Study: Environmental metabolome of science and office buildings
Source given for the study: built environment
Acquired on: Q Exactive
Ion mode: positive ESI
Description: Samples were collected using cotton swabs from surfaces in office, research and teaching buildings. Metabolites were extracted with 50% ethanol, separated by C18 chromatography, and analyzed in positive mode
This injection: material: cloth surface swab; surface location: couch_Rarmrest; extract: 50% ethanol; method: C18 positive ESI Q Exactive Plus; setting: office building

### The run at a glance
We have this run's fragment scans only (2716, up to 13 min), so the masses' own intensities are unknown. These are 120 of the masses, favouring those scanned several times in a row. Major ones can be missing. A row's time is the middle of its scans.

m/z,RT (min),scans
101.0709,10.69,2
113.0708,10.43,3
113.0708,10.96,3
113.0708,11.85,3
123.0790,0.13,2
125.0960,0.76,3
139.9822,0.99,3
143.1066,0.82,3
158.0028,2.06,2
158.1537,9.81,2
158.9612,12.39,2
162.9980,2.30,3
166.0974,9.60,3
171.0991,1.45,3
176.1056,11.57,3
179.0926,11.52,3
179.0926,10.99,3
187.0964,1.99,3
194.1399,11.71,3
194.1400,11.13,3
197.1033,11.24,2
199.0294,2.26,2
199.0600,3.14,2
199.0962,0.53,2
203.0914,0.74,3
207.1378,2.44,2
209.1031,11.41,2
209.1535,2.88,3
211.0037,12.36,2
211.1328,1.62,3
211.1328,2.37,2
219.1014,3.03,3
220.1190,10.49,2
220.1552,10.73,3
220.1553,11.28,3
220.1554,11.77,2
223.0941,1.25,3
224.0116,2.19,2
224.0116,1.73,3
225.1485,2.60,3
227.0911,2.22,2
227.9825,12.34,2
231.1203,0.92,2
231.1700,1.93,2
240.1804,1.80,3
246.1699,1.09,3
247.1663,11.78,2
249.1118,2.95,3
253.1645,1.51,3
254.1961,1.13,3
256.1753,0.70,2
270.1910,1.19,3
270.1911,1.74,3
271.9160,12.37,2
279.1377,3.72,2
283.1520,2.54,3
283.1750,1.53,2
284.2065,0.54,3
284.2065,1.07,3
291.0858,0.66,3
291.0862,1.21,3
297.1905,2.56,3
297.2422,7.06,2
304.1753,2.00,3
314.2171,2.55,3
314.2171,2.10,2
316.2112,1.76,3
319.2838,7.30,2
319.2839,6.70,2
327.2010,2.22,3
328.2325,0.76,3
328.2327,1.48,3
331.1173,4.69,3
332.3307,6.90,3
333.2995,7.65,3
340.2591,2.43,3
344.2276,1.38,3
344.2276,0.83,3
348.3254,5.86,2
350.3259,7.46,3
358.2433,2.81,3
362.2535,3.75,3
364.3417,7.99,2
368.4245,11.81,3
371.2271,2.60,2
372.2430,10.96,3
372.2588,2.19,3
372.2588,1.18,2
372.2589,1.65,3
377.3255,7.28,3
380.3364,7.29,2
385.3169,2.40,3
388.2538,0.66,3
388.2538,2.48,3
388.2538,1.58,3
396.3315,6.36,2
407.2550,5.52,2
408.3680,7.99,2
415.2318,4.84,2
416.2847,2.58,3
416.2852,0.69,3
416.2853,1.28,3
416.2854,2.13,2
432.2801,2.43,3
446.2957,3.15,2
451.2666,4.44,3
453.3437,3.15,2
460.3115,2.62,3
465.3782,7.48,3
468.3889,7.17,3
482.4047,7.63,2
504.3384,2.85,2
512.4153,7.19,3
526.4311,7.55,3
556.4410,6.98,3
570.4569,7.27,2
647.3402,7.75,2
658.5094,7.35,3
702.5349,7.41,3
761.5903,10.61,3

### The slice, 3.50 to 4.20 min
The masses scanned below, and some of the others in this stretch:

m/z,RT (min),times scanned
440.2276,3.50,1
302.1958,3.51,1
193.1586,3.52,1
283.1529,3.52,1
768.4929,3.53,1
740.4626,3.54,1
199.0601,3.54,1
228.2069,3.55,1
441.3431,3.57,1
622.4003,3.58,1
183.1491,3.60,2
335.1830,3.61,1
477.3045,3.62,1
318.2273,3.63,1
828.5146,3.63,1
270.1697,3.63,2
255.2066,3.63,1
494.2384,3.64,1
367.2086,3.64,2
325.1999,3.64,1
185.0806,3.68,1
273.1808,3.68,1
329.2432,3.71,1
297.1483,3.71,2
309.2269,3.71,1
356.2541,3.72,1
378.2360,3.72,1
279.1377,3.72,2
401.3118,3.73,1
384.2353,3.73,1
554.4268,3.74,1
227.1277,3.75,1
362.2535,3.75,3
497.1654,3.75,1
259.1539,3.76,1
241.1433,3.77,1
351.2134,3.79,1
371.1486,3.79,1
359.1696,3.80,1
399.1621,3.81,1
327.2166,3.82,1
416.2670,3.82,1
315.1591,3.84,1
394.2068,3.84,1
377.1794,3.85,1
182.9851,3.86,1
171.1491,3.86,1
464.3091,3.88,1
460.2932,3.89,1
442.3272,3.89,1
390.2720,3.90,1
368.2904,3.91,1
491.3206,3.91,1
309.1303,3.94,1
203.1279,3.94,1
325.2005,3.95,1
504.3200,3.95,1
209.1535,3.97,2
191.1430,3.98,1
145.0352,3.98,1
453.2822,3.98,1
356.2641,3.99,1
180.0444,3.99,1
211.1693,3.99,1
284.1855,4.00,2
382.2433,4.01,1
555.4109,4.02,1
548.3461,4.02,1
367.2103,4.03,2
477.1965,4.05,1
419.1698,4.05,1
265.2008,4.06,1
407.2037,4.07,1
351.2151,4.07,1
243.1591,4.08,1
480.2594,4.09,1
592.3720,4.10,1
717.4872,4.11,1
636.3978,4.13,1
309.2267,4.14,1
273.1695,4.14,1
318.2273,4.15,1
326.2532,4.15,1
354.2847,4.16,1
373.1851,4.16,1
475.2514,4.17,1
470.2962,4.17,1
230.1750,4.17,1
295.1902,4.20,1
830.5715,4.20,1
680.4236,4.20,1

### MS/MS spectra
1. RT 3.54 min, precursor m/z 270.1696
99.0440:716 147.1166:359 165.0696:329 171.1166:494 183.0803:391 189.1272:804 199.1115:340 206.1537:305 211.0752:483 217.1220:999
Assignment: Ion formula C14H24NO4+; adduct and structure open.
Peak formulas, by exact mass: 99.0440 C5H7O2+ | 147.1166 C11H15+ | 171.1166 C13H15+ | 189.1272 C13H17O+ | 199.1115 C14H15O+ | 206.1537 C13H20NO+ (CH2O2 + H2O lost) | 217.1220 C14H17O2+ (2 H2O + NH3 lost)

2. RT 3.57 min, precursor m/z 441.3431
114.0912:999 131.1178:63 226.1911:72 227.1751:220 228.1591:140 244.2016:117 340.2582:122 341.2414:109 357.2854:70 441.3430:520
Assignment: Tentative composition C23H45N4O4+.
Peak formulas, by exact mass: 114.0912 C6H12NO+ | 131.1178 C6H15N2O+ | 226.1911 C12H24N3O+ | 227.1751 C12H23N2O2+ | 228.1591 C12H22NO3+ | 244.2016 C12H26N3O2+ | 340.2582 C18H34N3O3+ | 357.2854 C18H37N4O3+ (C5H8O lost) | 441.3430 precursor

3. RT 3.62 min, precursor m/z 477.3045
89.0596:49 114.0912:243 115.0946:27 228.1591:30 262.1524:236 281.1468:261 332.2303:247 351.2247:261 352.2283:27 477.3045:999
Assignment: Tentative formulas, best first: C23H42N4NaO5+, score 0.22. Fragments with one fitting formula: 114.0912 C6H12NO+, 89.0596 C4H9O2+.

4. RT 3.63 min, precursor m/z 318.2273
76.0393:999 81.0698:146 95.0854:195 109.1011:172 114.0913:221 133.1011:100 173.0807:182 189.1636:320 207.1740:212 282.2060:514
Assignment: C16H32NO5+; most likely C16H31NO5 as [M+H]+. No structure assigned. Class: Carboxylic acids and derivatives.
Peak formulas, by exact mass: 76.0393 C2H6NO2+ | 81.0698 C6H9+ | 95.0854 C7H11+ | 109.1011 C8H13+ | 114.0913 C6H12NO+ | 133.1011 C10H13+ | 173.0807 C8H13O4+ | 189.1636 C14H21+ | 207.1740 C14H23O+ | 282.2060 C16H28NO3+ (2 H2O lost)

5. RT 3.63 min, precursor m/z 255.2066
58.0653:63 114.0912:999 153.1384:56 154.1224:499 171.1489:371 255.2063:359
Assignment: Ion formula C14H27N2O2+; adduct and structure open. Class: Fatty Acyls.
Peak formulas, by exact mass: 58.0653 C3H8N+ | 114.0912 C6H12NO+ | 153.1384 C9H17N2+ | 154.1224 C9H16NO+ | 171.1489 C9H19N2O+ (C5H8O lost) | 255.2063 precursor

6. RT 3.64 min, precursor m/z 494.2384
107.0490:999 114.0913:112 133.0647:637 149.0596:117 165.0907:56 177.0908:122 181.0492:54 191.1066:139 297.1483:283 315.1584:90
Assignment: Ion formula C25H36NO9+; adduct and structure open. Class: Diarylheptanoids.
Peak formulas, by exact mass: 107.0490 C7H7O+ | 133.0647 C9H9O+ | 149.0596 C9H9O2+ | 165.0907 C10H13O2+ | 177.0908 C11H13O2+ | 181.0492 C9H9O4+ | 191.1066 C12H15O2+ | 297.1483 C19H21O3+ | 315.1584 C19H23O4+

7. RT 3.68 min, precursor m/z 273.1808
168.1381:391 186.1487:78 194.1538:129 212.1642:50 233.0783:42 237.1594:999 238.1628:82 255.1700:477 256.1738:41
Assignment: C13H25N2O4+; most likely C13H24N2O4 as [M+H]+. No structure assigned. Class: Fatty Acyls.
Peak formulas, by exact mass: 168.1381 C10H18NO+ | 186.1487 C10H20NO2+ (C3H5NO2 lost) | 194.1538 C12H20NO+ (CH5NO3 lost) | 212.1642 C12H22NO2+ (CH3NO2 lost) | 237.1594 C13H21N2O2+ (2 H2O lost) | 255.1700 C13H23N2O3+ (H2O lost)

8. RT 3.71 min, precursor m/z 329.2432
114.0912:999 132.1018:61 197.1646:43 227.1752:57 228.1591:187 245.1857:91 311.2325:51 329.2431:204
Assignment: C17H33N2O4+; most likely C17H32N2O4 as [M+H]+. No structure assigned. Class: Fatty Acyls.
Candidates for C17H32N2O4 [M+H]+, with the chance of each: CCCCC(=O)NCCCCCC(=O)NCCCCCC(=O)O (in silico) 0.10 | CC(C)CC(=O)NCCCCCC(=O)NCCCCCC(=O)O (in silico) 0.05 | none of these 0.85
Peak formulas, by exact mass: 114.0912 C6H12NO+ | 132.1018 C6H14NO2+ | 197.1646 C11H21N2O+ | 227.1752 C12H23N2O2+ | 228.1591 C12H22NO3+ | 245.1857 C12H25N2O3+ (C5H8O lost) | 311.2325 C17H31N2O3+ (H2O lost) | 329.2431 precursor

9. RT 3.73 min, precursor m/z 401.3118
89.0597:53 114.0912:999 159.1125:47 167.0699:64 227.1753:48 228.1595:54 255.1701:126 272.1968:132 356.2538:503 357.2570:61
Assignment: Tentative composition C20H41N4O4+.
Peak formulas, by exact mass: 114.0912 C6H12NO+ | 159.1125 C7H15N2O2+ | 167.0699 C9H11O3+ | 227.1753 C12H23N2O2+ | 228.1595 C12H22NO3+ | 255.1701 C13H23N2O3+ | 272.1968 C13H26N3O3+ | 356.2538 C18H34N3O4+ (C2H7N lost)

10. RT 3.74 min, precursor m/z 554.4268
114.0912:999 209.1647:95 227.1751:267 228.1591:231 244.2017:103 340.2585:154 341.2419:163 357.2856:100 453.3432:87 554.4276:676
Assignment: C29H56N5O5+; most likely C29H55N5O5 as [M+H]+. No structure assigned.
Peak formulas, by exact mass: 114.0912 C6H12NO+ | 209.1647 C12H21N2O+ | 227.1751 C12H23N2O2+ | 228.1591 C12H22NO3+ | 244.2017 C12H26N3O2+ | 340.2585 C18H34N3O3+ | 341.2419 C16H31N5O3+• | 357.2856 C18H37N4O3+ | 453.3432 C24H45N4O4+ | 554.4276 precursor

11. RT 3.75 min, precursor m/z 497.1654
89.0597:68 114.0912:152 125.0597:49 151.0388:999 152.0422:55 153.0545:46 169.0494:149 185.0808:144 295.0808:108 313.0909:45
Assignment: Tentatively COc1cc(C(=O)OCC2OC(Oc3cc(OC)c(OC)c(OC)c3)C(O)C(O)C2O)ccc1O or a related isomer (C23H28O12, [M+H]+). Class: Tannins.
Peak formulas, by exact mass: 89.0597 C4H9O2+ | 125.0597 C7H9O2+ | 151.0388 C8H7O3+ | 153.0545 C8H9O3+ | 169.0494 C8H9O4+ | 185.0808 C9H13O4+ | 295.0808 C14H15O7+ | 313.0909 C14H17O8+

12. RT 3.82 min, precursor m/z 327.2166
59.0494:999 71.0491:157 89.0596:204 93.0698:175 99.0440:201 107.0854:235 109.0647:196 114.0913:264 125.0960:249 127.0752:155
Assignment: C18H31O5+; most likely C18H30O5 as [M+H]+. No structure assigned.
Peak formulas, by exact mass: 59.0494 C3H7O+ | 71.0491 C4H7O+ | 93.0698 C7H9+ | 99.0440 C5H7O2+ | 107.0854 C8H11+ | 109.0647 C7H9O+ | 125.0960 C8H13O+ | 127.0752 C7H11O2+

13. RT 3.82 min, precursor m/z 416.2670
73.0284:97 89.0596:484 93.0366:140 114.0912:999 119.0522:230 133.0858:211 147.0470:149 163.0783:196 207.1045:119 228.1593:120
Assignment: Tentative composition C18H42NO7S+. The call may need more than this one scan.
Peak formulas, by exact mass: 73.0284 C3H5O2+ | 89.0596 C4H9O2+ | 93.0366 C3H9OS+ | 119.0522 C5H11OS+ | 133.0858 C6H13O3+ | 147.0470 C6H11O2S+ | 163.0783 C7H15O2S+ | 207.1045 C9H19O3S+ | 228.1593 C12H22NO3+

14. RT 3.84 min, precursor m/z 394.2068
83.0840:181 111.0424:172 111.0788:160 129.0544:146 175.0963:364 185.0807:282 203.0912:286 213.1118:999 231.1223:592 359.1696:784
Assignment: C17H32NO9+; most likely C17H28O9 as [M+NH4]+. No structure assigned.
Peak formulas, by exact mass: 129.0544 C6H9O3+ | 175.0963 C8H15O4+ | 185.0807 C9H13O4+ | 203.0912 C9H15O5+ | 213.1118 C11H17O4+ | 231.1223 C11H19O5+ | 359.1696 C17H27O8+ (H2O + NH3 lost)

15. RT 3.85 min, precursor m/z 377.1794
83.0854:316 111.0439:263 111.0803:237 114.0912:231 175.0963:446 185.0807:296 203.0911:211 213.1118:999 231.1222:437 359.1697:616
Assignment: Elutes with scan 14, and together they fit one molecule, C17H28O9, as [M+NH4]+ there and [M+H]+ here. From this scan alone: Likely magnesium adduct ion: MgC17H27N3O5+.

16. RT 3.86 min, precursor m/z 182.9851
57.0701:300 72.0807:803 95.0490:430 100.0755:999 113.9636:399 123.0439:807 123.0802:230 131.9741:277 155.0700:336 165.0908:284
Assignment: Likely iron adduct ion: FeC5H7N2O2+. A better scan would help confirm this.

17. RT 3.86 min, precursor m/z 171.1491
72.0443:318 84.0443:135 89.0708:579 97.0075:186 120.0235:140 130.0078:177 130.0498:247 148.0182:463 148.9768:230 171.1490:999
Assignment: C9H19N2O+; most likely C9H18N2O as [M+H]+. No structure assigned.

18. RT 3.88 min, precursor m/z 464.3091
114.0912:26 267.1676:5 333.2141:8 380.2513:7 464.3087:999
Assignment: C23H43N3NaO5+; most likely C23H43N3O5 as [M+Na]+. No structure assigned. Class: Carboxylic acids and derivatives.
Peak formulas, by exact mass: 114.0912 C6H12NO+ | 267.1676 C12H24N2NaO3+ | 333.2141 C17H30N2NaO3+ | 380.2513 C18H35N3NaO4+ (C5H8O lost) | 464.3087 precursor

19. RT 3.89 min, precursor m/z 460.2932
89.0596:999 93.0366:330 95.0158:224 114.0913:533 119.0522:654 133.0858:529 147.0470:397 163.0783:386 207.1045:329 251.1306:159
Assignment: Fragments with one fitting formula: 133.0858 C6H13O3+, 114.0913 C6H12NO+, 89.0596 C4H9O2+.

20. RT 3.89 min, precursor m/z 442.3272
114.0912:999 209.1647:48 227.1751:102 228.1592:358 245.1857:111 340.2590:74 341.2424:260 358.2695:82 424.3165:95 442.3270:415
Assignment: Comes out with scan 18, and the two masses fit one molecule, C23H43N3O5, as [M+Na]+ there and [M+H]+ here. The ion is then C23H44N3O5+.
Peak formulas, by exact mass: 114.0912 C6H12NO+ | 209.1647 C12H21N2O+ | 227.1751 C12H23N2O2+ | 228.1592 C12H22NO3+ | 245.1857 C12H25N2O3+ | 340.2590 C18H34N3O3+ | 341.2424 C18H33N2O4+ | 358.2695 C18H36N3O4+ (C5H8O lost) | 424.3165 C23H42N3O4+ (H2O lost) | 442.3270 precursor

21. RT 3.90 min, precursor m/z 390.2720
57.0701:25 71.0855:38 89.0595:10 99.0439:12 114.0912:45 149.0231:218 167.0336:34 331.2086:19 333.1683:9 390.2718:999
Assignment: Ion formula C20H37N3NaO3+; adduct and structure open. Class: Fatty Acyls. Another ion of the same compound would help confirm this.
Peak formulas, by exact mass: 57.0701 C4H9+ | 71.0855 C5H11+ | 99.0439 C5H7O2+ | 114.0912 C6H12NO+ | 149.0231 C8H5O3+ | 390.2718 precursor

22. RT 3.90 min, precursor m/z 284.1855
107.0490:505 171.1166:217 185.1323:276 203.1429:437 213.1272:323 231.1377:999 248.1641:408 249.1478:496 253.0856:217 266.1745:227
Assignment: Ion formula C15H26NO4+; adduct and structure open.
Peak formulas, by exact mass: 107.0490 C7H7O+ | 171.1166 C13H15+ | 185.1323 C14H17+ | 203.1429 C14H19O+ | 213.1272 C15H17O+ | 231.1377 C15H19O2+ (2 H2O + NH3 lost) | 248.1641 C15H22NO2+ (2 H2O lost) | 249.1478 C15H21O3+ (H2O + NH3 lost) | 266.1745 C15H24NO3+ (H2O lost)

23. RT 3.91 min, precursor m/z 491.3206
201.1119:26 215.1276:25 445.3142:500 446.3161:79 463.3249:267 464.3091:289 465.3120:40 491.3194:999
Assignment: Precursor loses HCN to 464.3091, CO to 463.3249, CH2O2 to 445.3142.

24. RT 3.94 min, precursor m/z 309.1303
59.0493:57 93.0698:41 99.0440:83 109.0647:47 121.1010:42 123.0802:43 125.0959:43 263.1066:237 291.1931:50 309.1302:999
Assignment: Tentative composition C14H22NaO6+.
Peak formulas, by exact mass: 59.0493 C3H7O+ | 93.0698 C7H9+ | 99.0440 C5H7O2+ | 109.0647 C7H9O+ | 121.1010 C9H13+ | 123.0802 C8H11O+ | 125.0959 C8H13O+ | 309.1302 precursor

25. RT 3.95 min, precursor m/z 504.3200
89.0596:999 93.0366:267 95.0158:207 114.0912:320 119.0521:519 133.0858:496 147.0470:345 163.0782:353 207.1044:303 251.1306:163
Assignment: Fragments with one fitting formula: 133.0858 C6H13O3+, 114.0912 C6H12NO+, 89.0596 C4H9O2+.

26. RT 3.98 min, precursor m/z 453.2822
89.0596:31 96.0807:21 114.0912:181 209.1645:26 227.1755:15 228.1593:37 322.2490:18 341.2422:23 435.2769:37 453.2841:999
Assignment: Tentative composition C23H42NaO7+. A better scan would help confirm this.

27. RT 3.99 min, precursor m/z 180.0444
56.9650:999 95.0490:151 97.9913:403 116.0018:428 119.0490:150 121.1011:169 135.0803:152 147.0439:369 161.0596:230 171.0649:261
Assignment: No annotation.

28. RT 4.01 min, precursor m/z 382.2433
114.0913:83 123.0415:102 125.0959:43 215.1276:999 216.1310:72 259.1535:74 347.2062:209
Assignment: Ion formula C17H36NO8+; adduct and structure open. A better scan would help confirm this. Some main peaks are unassigned, so the spectrum may be mixed.

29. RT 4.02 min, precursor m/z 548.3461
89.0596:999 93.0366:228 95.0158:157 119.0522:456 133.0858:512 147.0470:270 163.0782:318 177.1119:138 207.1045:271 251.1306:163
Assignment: Fragments with one fitting formula: 133.0858 C6H13O3+, 89.0596 C4H9O2+.

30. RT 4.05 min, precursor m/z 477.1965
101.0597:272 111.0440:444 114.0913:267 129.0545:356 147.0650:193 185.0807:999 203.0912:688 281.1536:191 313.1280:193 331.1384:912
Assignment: [M+H]+ of C21H32O12; best candidate, uncertain: O=C(O)CCCCC(=O)OCC(COC(=O)CCCCC(=O)O)OC(=O)CCCCC(=O)O.
Candidates for C21H32O12 [M+H]+, with the chance of each: O=C(O)CCCCC(=O)OCC(COC(=O)CCCCC(=O)O)OC(=O)CCCCC(=O)O 0.69 | none of these 0.31
Peak formulas, by exact mass: 101.0597 C5H9O2+ | 111.0440 C6H7O2+ | 129.0545 C6H9O3+ | 147.0650 C6H11O4+ | 185.0807 C9H13O4+ | 203.0912 C9H15O5+ | 281.1536 C19H21O2+ | 313.1280 C15H21O7+ | 331.1384 C15H23O8+

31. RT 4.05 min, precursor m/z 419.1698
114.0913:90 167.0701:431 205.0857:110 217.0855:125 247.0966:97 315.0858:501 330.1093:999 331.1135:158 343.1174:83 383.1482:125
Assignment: Likely syringaresinol, COc1cc(C2OCC3C(c4cc(OC)c(O)c(OC)c4)OCC23)cc(OC)c1O or a close isomer (C22H26O8, [M+H]+).
Candidates for C22H26O8 [M+H]+, with the chance of each: syringaresinol, COc1cc(C2OCC3C(c4cc(OC)c(O)c(OC)c4)OCC23)cc(OC)c1O 0.34 | none of these 0.66
Peak formulas, by exact mass: 167.0701 C9H11O3+ | 205.0857 C12H13O3+ | 217.0855 C13H13O3+ | 247.0966 C14H15O4+ | 315.0858 C17H15O6+ | 330.1093 C18H18O6+• | 343.1174 C19H19O6+ (C3H8O2 lost) | 383.1482 C22H23O6+ (2 H2O lost)

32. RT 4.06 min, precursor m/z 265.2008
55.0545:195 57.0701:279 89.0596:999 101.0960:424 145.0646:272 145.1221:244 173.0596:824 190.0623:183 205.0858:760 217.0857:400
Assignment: Tentative composition C13H29O5+.

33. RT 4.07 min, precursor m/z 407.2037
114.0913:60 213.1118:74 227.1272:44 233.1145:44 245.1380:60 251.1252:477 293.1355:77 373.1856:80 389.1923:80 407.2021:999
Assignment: C20H32NaO7+; most likely C20H32O7 as [M+Na]+. No structure assigned.
Peak formulas, by exact mass: 213.1118 C11H17O4+ | 227.1272 C12H19O4+ | 233.1145 C12H18NaO3+ | 245.1380 C12H21O5+ | 251.1252 C12H20NaO4+ | 293.1355 C14H22NaO5+ | 389.1923 C20H30NaO6+ (H2O lost) | 407.2021 precursor

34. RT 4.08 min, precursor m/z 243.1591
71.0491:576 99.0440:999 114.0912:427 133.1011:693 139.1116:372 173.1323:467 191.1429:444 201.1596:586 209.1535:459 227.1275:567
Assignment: C13H23O4+; most likely C13H22O4 as [M+H]+. No structure assigned.
Peak formulas, by exact mass: 71.0491 C4H7O+ | 99.0440 C5H7O2+ | 133.1011 C10H13+ | 139.1116 C9H15O+ | 227.1275 C12H19O4+ (CH4 lost)

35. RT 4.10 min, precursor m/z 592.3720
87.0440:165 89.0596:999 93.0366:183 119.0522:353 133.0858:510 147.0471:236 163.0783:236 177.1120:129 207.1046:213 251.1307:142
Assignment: Fragments with one fitting formula: 133.0858 C6H13O3+, 89.0596 C4H9O2+, 87.0440 C4H7O2+.

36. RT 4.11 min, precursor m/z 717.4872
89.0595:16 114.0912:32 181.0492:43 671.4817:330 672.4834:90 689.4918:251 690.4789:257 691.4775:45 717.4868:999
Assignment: Tentative formulas, best first: C37H69N2O11+, score 0.12. Precursor loses CO to 689.4918, CH2O2 to 671.4817. Fragments with one fitting formula: 114.0912 C6H12NO+.

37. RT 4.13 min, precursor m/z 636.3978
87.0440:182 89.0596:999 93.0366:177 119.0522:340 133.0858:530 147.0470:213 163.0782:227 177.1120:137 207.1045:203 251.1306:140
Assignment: Fragments with one fitting formula: 133.0858 C6H13O3+, 89.0596 C4H9O2+, 87.0440 C4H7O2+.

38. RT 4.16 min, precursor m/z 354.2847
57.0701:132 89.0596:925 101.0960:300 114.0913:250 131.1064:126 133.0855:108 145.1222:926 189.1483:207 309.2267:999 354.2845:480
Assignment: Ion formula C17H40NO6+; adduct and structure open. Class: Organooxygen compounds.
Peak formulas, by exact mass: 57.0701 C4H9+ | 89.0596 C4H9O2+ | 101.0960 C6H13O+ | 131.1064 C7H15O2+ | 133.0855 C6H13O3+ | 145.1222 C8H17O2+ | 189.1483 C10H21O3+ | 309.2267 C15H33O6+ (C2H7N lost) | 354.2845 precursor

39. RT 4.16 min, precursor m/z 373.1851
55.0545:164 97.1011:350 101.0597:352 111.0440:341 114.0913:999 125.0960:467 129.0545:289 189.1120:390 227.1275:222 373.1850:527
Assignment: C18H29O8+; most likely C18H28O8 as [M+H]+. No structure assigned. A better scan would help confirm this.
Peak formulas, by exact mass: 55.0545 C4H7+ | 97.1011 C7H13+ | 101.0597 C5H9O2+ | 111.0440 C6H7O2+ | 125.0960 C8H13O+ | 129.0545 C6H9O3+ | 189.1120 C9H17O4+ | 227.1275 C12H19O4+ | 373.1850 precursor

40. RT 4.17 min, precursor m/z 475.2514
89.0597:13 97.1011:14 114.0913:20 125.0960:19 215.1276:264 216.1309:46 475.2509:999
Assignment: C21H40NaO10+; most likely C21H40O10 as [M+Na]+. No structure assigned. Another ion of the same compound would help confirm this.
Peak formulas, by exact mass: 89.0597 C4H9O2+ | 97.1011 C7H13+ | 125.0960 C8H13O+ | 215.1276 C11H19O4+ | 475.2509 precursor

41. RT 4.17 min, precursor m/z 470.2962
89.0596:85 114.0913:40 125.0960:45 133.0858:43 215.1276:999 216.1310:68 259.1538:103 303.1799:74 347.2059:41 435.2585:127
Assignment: Appears at about the same time as scan 40, and the two masses fit one molecule, C21H40O10, as [M+Na]+ there and [M+NH4]+ here. So this ion is probably C21H44NO10+.
Candidates for C21H40O10 [M+NH4]+, with the chance of each: O=C(O)CCCCCCCC(=O)OCCOCCOCCOCCOCCOCCO (in silico) 0.21 | none of these 0.79
Peak formulas, by exact mass: 89.0596 C4H9O2+ | 125.0960 C8H13O+ | 133.0858 C6H13O3+ | 215.1276 C11H19O4+ | 435.2585 C21H39O9+ (H2O + NH3 lost)

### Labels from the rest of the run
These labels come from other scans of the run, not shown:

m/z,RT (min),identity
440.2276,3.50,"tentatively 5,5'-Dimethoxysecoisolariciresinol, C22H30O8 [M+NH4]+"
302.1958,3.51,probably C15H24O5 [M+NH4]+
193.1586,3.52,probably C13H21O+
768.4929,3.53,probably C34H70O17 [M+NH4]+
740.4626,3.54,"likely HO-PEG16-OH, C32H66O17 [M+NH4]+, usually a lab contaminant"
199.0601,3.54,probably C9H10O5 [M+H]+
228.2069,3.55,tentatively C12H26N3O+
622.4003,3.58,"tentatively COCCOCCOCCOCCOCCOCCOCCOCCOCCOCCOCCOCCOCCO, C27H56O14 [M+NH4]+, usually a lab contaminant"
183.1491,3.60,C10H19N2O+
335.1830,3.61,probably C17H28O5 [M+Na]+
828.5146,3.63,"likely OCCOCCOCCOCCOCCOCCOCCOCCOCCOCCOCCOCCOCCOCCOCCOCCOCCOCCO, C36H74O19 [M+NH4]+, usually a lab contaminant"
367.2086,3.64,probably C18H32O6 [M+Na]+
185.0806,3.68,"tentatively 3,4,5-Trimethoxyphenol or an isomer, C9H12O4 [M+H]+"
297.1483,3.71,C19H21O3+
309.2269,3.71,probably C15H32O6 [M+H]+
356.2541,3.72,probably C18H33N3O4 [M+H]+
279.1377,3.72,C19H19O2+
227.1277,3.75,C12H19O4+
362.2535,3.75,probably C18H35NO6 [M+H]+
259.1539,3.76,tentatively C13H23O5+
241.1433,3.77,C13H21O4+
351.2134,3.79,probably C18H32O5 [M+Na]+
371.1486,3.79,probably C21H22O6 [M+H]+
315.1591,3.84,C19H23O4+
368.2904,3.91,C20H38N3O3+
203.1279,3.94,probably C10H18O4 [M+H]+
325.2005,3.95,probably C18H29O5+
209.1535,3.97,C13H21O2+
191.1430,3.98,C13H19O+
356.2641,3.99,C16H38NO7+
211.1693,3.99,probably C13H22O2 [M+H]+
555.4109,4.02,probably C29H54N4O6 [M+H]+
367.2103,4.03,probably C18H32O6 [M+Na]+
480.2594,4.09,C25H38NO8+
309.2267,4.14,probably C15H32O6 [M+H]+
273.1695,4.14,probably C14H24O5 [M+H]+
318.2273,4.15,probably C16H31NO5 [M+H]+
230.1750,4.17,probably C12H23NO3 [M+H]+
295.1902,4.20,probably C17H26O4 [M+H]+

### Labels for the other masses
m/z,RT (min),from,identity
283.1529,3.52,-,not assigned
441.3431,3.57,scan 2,tentatively C23H45N4O4+
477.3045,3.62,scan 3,not assigned
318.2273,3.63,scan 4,probably C16H31NO5 [M+H]+
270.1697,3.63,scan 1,C14H24NO4+
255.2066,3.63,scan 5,C14H27N2O2+
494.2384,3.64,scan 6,C25H36NO9+
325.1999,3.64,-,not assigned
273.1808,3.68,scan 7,probably C13H24N2O4 [M+H]+
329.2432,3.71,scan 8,probably C17H32N2O4 [M+H]+
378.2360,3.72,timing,probably [M+Na]+ of the molecule that gives 356.2541 (C18H33N3O4)
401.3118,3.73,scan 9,tentatively C20H41N4O4+
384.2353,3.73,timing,probably [M+Na]+ of the molecule that gives 362.2535 (C18H35NO6)
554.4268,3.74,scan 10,probably C29H55N5O5 [M+H]+
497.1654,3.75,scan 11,"tentatively COc1cc(C(=O)OCC2OC(Oc3cc(OC)c(OC)c(OC)c3)C(O)C(O)C2O)ccc1O or an isomer, C23H28O12 [M+H]+"
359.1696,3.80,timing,probably [M+H-H2O]+ of the molecule that gives 394.2068 (C17H28O9)
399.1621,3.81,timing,probably [M+Na]+ of the molecule that gives 394.2068 (C17H28O9)
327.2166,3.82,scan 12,probably C18H30O5 [M+H]+
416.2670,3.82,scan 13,"tentatively C18H42NO7S+, in a PEG-type series, so probably a contaminant"
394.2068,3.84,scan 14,probably C17H28O9 [M+NH4]+
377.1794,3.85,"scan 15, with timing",probably [M+H]+ of the molecule that gives 394.2068 (C17H28O9)
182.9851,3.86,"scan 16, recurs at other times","probably an iron adduct ion (perhaps background, or a peak's tail)"
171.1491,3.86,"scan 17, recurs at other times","probably C9H18N2O [M+H]+ (perhaps background, or a peak's tail)"
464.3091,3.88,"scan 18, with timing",probably [M+Na]+ of the molecule that gives 442.3272 (C23H43N3O5)
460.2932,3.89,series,"probably an ethoxylated polymer, in a series with steps of C2H4O"
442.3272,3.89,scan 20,probably C23H43N3O5 [M+H]+
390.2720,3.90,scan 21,probably C20H37N3NaO3+
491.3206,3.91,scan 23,not assigned
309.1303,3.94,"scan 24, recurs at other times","tentatively C14H22NaO6+ (perhaps background, or a peak's tail)"
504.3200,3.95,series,"probably an ethoxylated polymer, in a series with steps of C2H4O"
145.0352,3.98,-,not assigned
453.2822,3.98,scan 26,tentatively C23H42NaO7+
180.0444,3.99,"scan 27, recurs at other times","not assigned (perhaps background, or a peak's tail)"
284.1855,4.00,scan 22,C15H26NO4+
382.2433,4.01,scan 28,probably C17H36NO8+ (the spectrum may be mixed)
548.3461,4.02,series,"probably an ethoxylated polymer, in a series with steps of C2H4O"
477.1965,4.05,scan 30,"tentatively O=C(O)CCCCC(=O)OCC(COC(=O)CCCCC(=O)O)OC(=O)CCCCC(=O)O, C21H32O12 [M+H]+, usually a lab contaminant"
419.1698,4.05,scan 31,"likely syringaresinol or an isomer, C22H26O8 [M+H]+"
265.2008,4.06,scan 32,tentatively C13H29O5+
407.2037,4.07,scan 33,probably C20H32O7 [M+Na]+
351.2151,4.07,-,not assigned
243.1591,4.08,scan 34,probably C13H22O4 [M+H]+
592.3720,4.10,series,"probably an ethoxylated polymer, in a series with steps of C2H4O"
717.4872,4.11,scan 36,not assigned
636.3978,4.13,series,"probably an ethoxylated polymer, in a series with steps of C2H4O"
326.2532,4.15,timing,probably [M+NH4]+ of the molecule that gives 309.2267 (C15H32O6)
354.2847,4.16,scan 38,"C17H40NO6+, in a PEG-type series, so probably a contaminant"
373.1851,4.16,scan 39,probably C18H28O8 [M+H]+
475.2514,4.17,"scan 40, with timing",probably [M+Na]+ of the molecule that gives 470.2962 (C21H40O10)
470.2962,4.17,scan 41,probably C21H40O10 [M+NH4]+
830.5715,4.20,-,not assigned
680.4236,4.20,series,"probably an ethoxylated polymer, in a series with steps of C2H4O"

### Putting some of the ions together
- At 3.72 min, 2 masses probably come from one molecule, C18H33N3O4: 356.2541 [M+H]+ and 378.2360 [M+Na]+.
- At 3.75 min, 2 masses probably come from one molecule, C18H35NO6: 362.2535 [M+H]+ and 384.2353 [M+Na]+.
- At 3.84 min, 4 masses probably come from one molecule, C17H28O9: 394.2068 [M+NH4]+, 377.1794 [M+H]+, 399.1621 [M+Na]+ and 359.1696 [M+H-H2O]+.
- At 3.89 min, 2 masses probably come from one molecule, C23H43N3O5: 442.3272 [M+H]+ and 464.3091 [M+Na]+.
- At 4.14 min, 2 masses probably come from one molecule, C15H32O6: 309.2267 [M+H]+ and 326.2532 [M+NH4]+.
- At 4.17 min, 2 masses probably come from one molecule, C21H40O10: 470.2962 [M+NH4]+ and 475.2514 [M+Na]+.